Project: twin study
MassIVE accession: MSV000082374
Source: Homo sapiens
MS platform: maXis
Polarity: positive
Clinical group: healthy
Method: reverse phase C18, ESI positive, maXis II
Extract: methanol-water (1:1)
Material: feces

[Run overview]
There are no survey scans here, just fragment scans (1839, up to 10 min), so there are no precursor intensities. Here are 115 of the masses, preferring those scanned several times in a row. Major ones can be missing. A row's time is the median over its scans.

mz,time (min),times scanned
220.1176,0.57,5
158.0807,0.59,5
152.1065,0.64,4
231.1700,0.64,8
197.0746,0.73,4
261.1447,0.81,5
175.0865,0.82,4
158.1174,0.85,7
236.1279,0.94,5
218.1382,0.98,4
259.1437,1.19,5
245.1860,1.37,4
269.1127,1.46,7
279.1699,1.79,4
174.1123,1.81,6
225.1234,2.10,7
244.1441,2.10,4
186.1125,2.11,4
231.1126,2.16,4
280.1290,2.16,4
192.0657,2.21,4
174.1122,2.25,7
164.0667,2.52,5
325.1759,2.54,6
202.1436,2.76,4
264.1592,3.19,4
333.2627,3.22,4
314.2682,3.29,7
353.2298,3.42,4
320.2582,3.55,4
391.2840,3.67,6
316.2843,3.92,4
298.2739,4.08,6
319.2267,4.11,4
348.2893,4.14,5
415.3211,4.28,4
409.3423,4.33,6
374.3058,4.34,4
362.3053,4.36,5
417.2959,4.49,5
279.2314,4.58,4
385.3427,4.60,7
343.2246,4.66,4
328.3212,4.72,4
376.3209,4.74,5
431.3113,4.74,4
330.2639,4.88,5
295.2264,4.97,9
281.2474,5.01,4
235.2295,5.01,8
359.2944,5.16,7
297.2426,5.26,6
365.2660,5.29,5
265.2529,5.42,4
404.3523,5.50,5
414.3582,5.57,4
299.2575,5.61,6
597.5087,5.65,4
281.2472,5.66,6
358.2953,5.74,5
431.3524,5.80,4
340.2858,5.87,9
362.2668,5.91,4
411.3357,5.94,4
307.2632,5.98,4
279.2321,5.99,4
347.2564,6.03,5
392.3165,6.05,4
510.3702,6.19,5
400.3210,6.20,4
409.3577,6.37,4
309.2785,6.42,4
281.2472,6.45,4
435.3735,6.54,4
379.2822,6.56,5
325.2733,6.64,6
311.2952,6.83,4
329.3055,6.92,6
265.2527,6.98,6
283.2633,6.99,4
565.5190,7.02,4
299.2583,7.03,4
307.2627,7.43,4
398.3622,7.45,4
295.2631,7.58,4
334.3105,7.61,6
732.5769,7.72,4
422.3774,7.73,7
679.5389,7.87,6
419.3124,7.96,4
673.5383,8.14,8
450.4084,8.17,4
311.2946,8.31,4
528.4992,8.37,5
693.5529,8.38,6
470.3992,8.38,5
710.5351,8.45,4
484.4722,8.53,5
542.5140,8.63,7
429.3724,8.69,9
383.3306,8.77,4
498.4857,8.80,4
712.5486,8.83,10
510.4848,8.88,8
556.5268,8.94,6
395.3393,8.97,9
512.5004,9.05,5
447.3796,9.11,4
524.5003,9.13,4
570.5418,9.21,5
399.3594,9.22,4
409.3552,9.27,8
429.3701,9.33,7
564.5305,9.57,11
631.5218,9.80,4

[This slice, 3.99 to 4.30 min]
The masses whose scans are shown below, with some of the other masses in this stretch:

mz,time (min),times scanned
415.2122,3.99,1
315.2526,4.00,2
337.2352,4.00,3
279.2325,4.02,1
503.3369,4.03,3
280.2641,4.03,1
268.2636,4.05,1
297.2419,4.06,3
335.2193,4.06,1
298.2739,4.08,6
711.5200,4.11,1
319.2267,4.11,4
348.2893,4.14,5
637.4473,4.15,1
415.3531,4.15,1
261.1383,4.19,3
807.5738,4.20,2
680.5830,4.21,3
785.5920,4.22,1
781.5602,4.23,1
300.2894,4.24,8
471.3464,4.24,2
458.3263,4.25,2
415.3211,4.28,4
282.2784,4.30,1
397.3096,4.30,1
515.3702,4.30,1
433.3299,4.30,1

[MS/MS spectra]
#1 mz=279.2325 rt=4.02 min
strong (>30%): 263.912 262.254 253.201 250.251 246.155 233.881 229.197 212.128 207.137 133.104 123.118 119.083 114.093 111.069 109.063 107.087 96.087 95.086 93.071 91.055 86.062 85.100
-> Ion formula probably C18H31O2+. Some main peaks are unassigned, so the spectrum may be mixed.

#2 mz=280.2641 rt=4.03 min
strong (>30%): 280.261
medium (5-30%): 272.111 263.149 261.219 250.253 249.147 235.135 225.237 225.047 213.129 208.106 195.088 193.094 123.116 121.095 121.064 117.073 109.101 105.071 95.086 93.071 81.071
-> A weak lead: FA 18:2 amide, C18H33NO, [M+H]+.

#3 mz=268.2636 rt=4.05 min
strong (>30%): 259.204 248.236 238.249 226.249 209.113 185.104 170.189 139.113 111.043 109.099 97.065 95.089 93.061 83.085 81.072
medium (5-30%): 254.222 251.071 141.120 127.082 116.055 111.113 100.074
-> Small ions: 170.189 C11H24N+, 97.065 C6H9O+, 83.085 C6H11+.

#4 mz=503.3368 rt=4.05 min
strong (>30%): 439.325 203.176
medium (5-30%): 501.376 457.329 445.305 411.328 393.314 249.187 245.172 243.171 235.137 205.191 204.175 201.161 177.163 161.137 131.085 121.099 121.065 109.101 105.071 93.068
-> Ion formula probably C30H47O6+. Some main peaks are unassigned, so the spectrum may be mixed.

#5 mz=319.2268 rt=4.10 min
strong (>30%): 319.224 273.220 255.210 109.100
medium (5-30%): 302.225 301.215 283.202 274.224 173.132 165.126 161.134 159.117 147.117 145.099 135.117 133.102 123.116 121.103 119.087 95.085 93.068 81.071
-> Ion formula C20H31O3+; adduct and structure open.
Fragment ions: 95.085: C7H11+; 109.100: C8H13+; 123.116: C9H15+; 133.102: C10H13+; 135.117: C10H15+; 147.117: C11H15+; 159.117: C12H15+; 165.126: C11H17O+; 173.132: C13H17+; 255.210: C19H27+; 273.220: C19H29O+; 301.215: C20H29O2+; 302.225: C20H30O2+•; 319.224: precursor

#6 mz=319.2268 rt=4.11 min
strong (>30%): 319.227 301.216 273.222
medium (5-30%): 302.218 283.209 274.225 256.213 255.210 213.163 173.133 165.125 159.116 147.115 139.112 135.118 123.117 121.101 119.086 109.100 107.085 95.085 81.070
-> Ion formula C20H31O3+; adduct and structure open.
Fragment ions: 81.070: C6H9+; 95.085: C7H11+; 107.085: C8H11+; 119.086: C9H11+; 121.101: C9H13+; 123.117: C9H15+; 139.112: C9H15O+; 159.116: C12H15+; 173.133: C13H17+; 213.163: C16H21+; 255.210: C19H27+; 273.222: C19H29O+; 301.216: C20H29O2+; 319.227: precursor

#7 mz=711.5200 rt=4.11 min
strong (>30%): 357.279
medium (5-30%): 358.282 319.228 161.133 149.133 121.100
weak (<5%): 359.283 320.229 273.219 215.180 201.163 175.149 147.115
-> Level 4: C44H70O7 | [M+H]+.
Fragment ions: 121.100: C9H13+; 149.133: C11H17+; 161.133: C12H17+; 201.163: C15H21+; 215.180: C16H23+; 273.219: C19H29O+; 319.228: C20H31O3+; 357.279: C24H37O2+

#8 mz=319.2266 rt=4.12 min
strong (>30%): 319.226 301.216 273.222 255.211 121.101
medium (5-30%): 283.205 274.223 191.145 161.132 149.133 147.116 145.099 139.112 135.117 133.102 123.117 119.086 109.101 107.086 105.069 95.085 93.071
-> Ion formula C20H31O3+; adduct and structure open.
Fragment ions: 93.071: C7H9+; 95.085: C7H11+; 105.069: C8H9+; 107.086: C8H11+; 109.101: C8H13+; 119.086: C9H11+; 121.101: C9H13+; 123.117: C9H15+; 133.102: C10H13+; 135.117: C10H15+; 139.112: C9H15O+; 147.116: C11H15+; 149.133: C11H17+; 161.132: C12H17+; 255.211: C19H27+; 273.222: C19H29O+; 283.205: C20H27O+; 301.216: C20H29O2+; 319.226: precursor

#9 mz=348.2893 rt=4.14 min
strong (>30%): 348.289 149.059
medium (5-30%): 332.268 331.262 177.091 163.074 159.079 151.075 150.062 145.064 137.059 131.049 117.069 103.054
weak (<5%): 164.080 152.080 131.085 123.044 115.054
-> Ion formula C22H38NO2+; adduct and structure open.
Fragment ions: 103.054: C8H7+; 115.054: C9H7+; 117.069: C9H9+; 123.044: C7H7O2+; 131.049: C9H7O+; 131.085: C10H11+; 137.059: C8H9O2+; 145.064: C10H9O+; 149.059: C9H9O2+; 151.075: C9H11O2+; 159.079: C11H11O+; 163.074: C10H11O2+; 177.091: C11H13O2+; 331.262: C22H35O2+; 348.289: precursor

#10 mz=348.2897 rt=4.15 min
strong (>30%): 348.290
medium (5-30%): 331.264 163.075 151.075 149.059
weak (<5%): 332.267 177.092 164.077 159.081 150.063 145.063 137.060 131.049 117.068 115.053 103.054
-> Ion formula C22H38NO2+; adduct and structure open.
Fragment ions: 103.054: C8H7+; 115.053: C9H7+; 131.049: C9H7O+; 137.060: C8H9O2+; 149.059: C9H9O2+; 151.075: C9H11O2+; 159.081: C11H11O+; 163.075: C10H11O2+; 331.264: C22H35O2+; 348.290: precursor

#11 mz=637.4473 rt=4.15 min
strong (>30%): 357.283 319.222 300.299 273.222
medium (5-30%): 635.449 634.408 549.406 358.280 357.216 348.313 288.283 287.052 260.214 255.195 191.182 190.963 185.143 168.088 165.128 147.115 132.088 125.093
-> Ion formula C40H61O6+; adduct and structure open. This scan alone may not settle the call. Some main peaks are unassigned, so the spectrum may be mixed.

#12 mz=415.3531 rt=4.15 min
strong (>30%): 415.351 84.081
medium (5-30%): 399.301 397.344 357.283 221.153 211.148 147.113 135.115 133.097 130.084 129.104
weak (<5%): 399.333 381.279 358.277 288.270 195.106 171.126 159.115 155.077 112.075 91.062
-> Losses from the precursor: H2O to 397.344. Small ions: 84.081 C5H10N+.

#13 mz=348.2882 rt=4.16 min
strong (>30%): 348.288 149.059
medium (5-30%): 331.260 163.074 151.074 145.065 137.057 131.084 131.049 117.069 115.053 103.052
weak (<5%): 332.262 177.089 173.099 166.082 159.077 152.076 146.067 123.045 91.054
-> Ion formula C22H38NO2+; adduct and structure open. Likely class: Carboxylic acids and derivatives.
Fragment ions: 91.054: C7H7+; 115.053: C9H7+; 117.069: C9H9+; 131.049: C9H7O+; 131.084: C10H11+; 145.065: C10H9O+; 149.059: C9H9O2+; 151.074: C9H11O2+; 331.260: C22H35O2+; 348.288: precursor

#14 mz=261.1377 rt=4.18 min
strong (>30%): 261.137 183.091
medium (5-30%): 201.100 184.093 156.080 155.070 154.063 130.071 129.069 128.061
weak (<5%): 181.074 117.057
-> [M+H]+ of C18H16N2; a weak lead is 2,5-dibenzylpyrazine, c1ccc(Cc2cnc(Cc3ccccc3)cn2)cc1 or something close to it.
Candidates for C18H16N2 [M+H]+, with the chance of each: 2,5-dibenzylpyrazine, c1ccc(Cc2cnc(Cc3ccccc3)cn2)cc1 0.37; 4,6-dibenzylpyrimidine, c1ccc(Cc2cc(Cc3ccccc3)ncn2)cc1 0.04; none of these 0.59
Fragment ions: 128.061: C10H8+•; 129.069: C10H9+; 156.080: C11H10N+; 183.091: C12H11N2+; 261.137: precursor

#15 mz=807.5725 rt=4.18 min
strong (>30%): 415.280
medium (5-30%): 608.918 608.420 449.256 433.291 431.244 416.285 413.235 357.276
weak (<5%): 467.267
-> Ion formula C48H80NaO8+; adduct and structure open.
Fragment ions: 415.280: C24H40NaO4+; 431.244: C25H35O6+

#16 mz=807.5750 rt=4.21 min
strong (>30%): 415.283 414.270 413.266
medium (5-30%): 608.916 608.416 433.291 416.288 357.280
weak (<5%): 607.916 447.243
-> Ion formula C48H80NaO8+; adduct and structure open.
Candidates for C24H40O4 [2M+Na]+, with the chance of each: ChenoDeoxyCholic acid, CC(CCC(=O)O)C1CCC2C3C(O)CC4CC(O)CCC4(C)C3CCC12C 0.12; Hyodeoxycholic acid, CC(CCC(=O)O)C1CCC2C3CC(O)C4CC(O)CCC4(C)C3CCC12C 0.09; CC(CCC(=O)O)C1CCC2C3CCC4CC(O)CCC4(C)C3C(O)CC12C 0.07; Isodeoxycholic acid, CC(CCC(=O)O)C1CCC2C3C(O)CC4CCCCC4(C)C3CC(O)C12C 0.03; none of these 0.69
Fragment ions: 357.280: C24H37O2+

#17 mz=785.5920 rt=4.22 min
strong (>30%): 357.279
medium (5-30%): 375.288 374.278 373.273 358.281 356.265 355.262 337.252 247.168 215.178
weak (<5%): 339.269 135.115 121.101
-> Ion formula C48H81O8+; adduct and structure open. Likely class: Steroids and steroid derivatives.
Fragment ions: 121.101: C9H13+; 215.178: C16H23+; 247.168: C16H23O2+; 337.252: C24H33O+; 339.269: C24H35O+; 355.262: C24H35O2+; 357.279: C24H37O2+; 373.273: C24H37O3+; 375.288: C24H39O3+

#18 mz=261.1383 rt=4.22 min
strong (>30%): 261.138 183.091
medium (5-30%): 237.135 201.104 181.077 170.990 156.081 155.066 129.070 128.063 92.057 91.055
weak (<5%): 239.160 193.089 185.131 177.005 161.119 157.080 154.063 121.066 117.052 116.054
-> Likely formula C18H16N2 ([M+H]+, ion C18H17N2+).
Fragment ions: 91.055: C7H7+; 128.063: C10H8+•; 129.070: C10H9+; 156.081: C11H10N+; 183.091: C12H11N2+; 261.138: precursor

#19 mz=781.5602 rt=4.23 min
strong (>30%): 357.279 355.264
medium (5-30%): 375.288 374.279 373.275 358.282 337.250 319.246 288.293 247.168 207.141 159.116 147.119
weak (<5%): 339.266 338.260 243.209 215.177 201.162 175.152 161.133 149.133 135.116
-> Ion formula C48H77O8+; adduct and structure open.
Candidates, with the chance of each: 7alpha-hydroxy-3-oxo-5beta-cholan-24-oate, CC(CCC(=O)O)C1CCC2C3C(O)CC4CC(=O)CCC4(C)C3CCC12C as [2M+H]+ 0.10; CC(CCC(=O)O)C1CCC2C3C(O)CC4CC(OC(=O)CCC(C)C5CCC6C7C(O)CC8CC(O)CCC8(C)C7CC(=O)C56C)CCC4(C)C3CCC12C as [M+H]+ 0.05; 12alpha-hydroxy-3-oxo-5beta-cholan-24-oate, CC(CCC(=O)O)C1CCC2C3CCC4CC(=O)CCC4(C)C3CC(O)C12C as [2M+H]+ 0.04; none of these 0.81
Fragment ions: 135.116: C10H15+; 149.133: C11H17+; 159.116: C12H15+; 161.133: C12H17+; 215.177: C16H23+; 243.209: C18H27+; 247.168: C16H23O2+; 319.246: C17H35O5+; 337.250: C24H33O+; 339.266: C24H35O+; 355.264: C24H35O2+; 357.279: C24H37O2+; 373.275: C24H37O3+; 375.288: C24H39O3+

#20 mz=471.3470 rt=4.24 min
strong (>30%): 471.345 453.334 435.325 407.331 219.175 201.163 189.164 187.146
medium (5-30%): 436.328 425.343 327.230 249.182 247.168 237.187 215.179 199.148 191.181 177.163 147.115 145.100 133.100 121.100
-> Ion formula C30H47O4+; adduct and structure open.
Fragment ions: 121.100: C9H13+; 133.100: C10H13+; 145.100: C11H13+; 177.163: C13H21+; 187.146: C14H19+; 189.164: C14H21+; 199.148: C15H19+; 201.163: C15H21+; 215.179: C16H23+; 219.175: C15H23O+; 247.168: C16H23O2+; 327.230: C22H31O2+; 407.331: C29H43O+; 425.343: C29H45O2+; 435.325: C30H43O2+; 453.334: C30H45O3+; 471.345: precursor

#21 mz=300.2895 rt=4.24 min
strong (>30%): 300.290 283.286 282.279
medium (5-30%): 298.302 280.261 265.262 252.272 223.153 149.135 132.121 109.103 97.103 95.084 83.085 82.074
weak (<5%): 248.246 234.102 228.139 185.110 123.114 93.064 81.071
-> Ion formula C18H38NO2+; adduct and structure open.
Fragment ions: 83.085: C6H11+; 95.084: C7H11+; 282.279: C18H36NO+; 300.290: precursor

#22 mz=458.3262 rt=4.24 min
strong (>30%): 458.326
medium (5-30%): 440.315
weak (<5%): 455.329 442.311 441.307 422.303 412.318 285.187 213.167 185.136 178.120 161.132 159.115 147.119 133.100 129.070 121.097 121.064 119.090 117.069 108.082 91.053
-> Ion formula C28H44NO4+; adduct and structure open.
Fragment ions: 91.053: C7H7+; 117.069: C9H9+; 121.064: C8H9O+; 129.070: C10H9+; 133.100: C10H13+; 161.132: C12H17+; 412.318: C27H42NO2+; 422.303: C28H40NO2+; 440.315: C28H42NO3+; 458.326: precursor

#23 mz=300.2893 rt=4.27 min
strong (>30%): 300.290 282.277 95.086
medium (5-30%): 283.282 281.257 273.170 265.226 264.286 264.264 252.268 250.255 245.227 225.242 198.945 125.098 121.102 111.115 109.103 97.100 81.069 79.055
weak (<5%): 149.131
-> Ion formula C18H38NO2+; adduct and structure open.
Fragment ions: 79.055: C6H7+; 81.069: C6H9+; 95.086: C7H11+; 149.131: C11H17+; 252.268: C17H34N+; 282.277: C18H36NO+; 300.290: precursor

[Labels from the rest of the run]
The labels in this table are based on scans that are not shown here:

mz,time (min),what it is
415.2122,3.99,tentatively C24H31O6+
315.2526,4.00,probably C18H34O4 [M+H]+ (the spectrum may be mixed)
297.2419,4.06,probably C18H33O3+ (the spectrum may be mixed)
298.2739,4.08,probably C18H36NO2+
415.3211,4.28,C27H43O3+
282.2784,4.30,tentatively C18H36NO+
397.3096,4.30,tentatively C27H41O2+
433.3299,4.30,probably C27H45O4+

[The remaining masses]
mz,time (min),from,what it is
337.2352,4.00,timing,probably [M+Na]+ of the molecule that gives 315.2526 (C18H34O4)
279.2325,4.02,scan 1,tentatively C18H31O2+ (the spectrum may be mixed)
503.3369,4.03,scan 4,tentatively C30H47O6+ (the spectrum may be mixed)
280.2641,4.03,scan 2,"tentatively FA 18:2 amide, C18H33NO [M+H]+"
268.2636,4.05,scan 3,unknown
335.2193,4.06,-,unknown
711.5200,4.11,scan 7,probably C44H70O7 [M+H]+
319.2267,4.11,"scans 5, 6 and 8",C20H31O3+
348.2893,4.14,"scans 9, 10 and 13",C22H38NO2+
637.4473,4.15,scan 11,probably C40H61O6+ (the spectrum may be mixed)
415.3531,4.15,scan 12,unknown
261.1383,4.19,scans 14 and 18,"tentatively 2,5-dibenzylpyrazine or an isomer, C18H16N2 [M+H]+"
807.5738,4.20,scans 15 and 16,C48H80NaO8+
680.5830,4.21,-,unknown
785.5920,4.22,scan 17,C48H81O8+
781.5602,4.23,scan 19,C48H77O8+
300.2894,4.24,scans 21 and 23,C18H38NO2+
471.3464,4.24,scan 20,C30H47O4+
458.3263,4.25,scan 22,C28H44NO4+
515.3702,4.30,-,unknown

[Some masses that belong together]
- At 4.00 min, 2 masses probably come from one molecule, C18H34O4: 315.2526 [M+H]+ and 337.2352 [M+Na]+.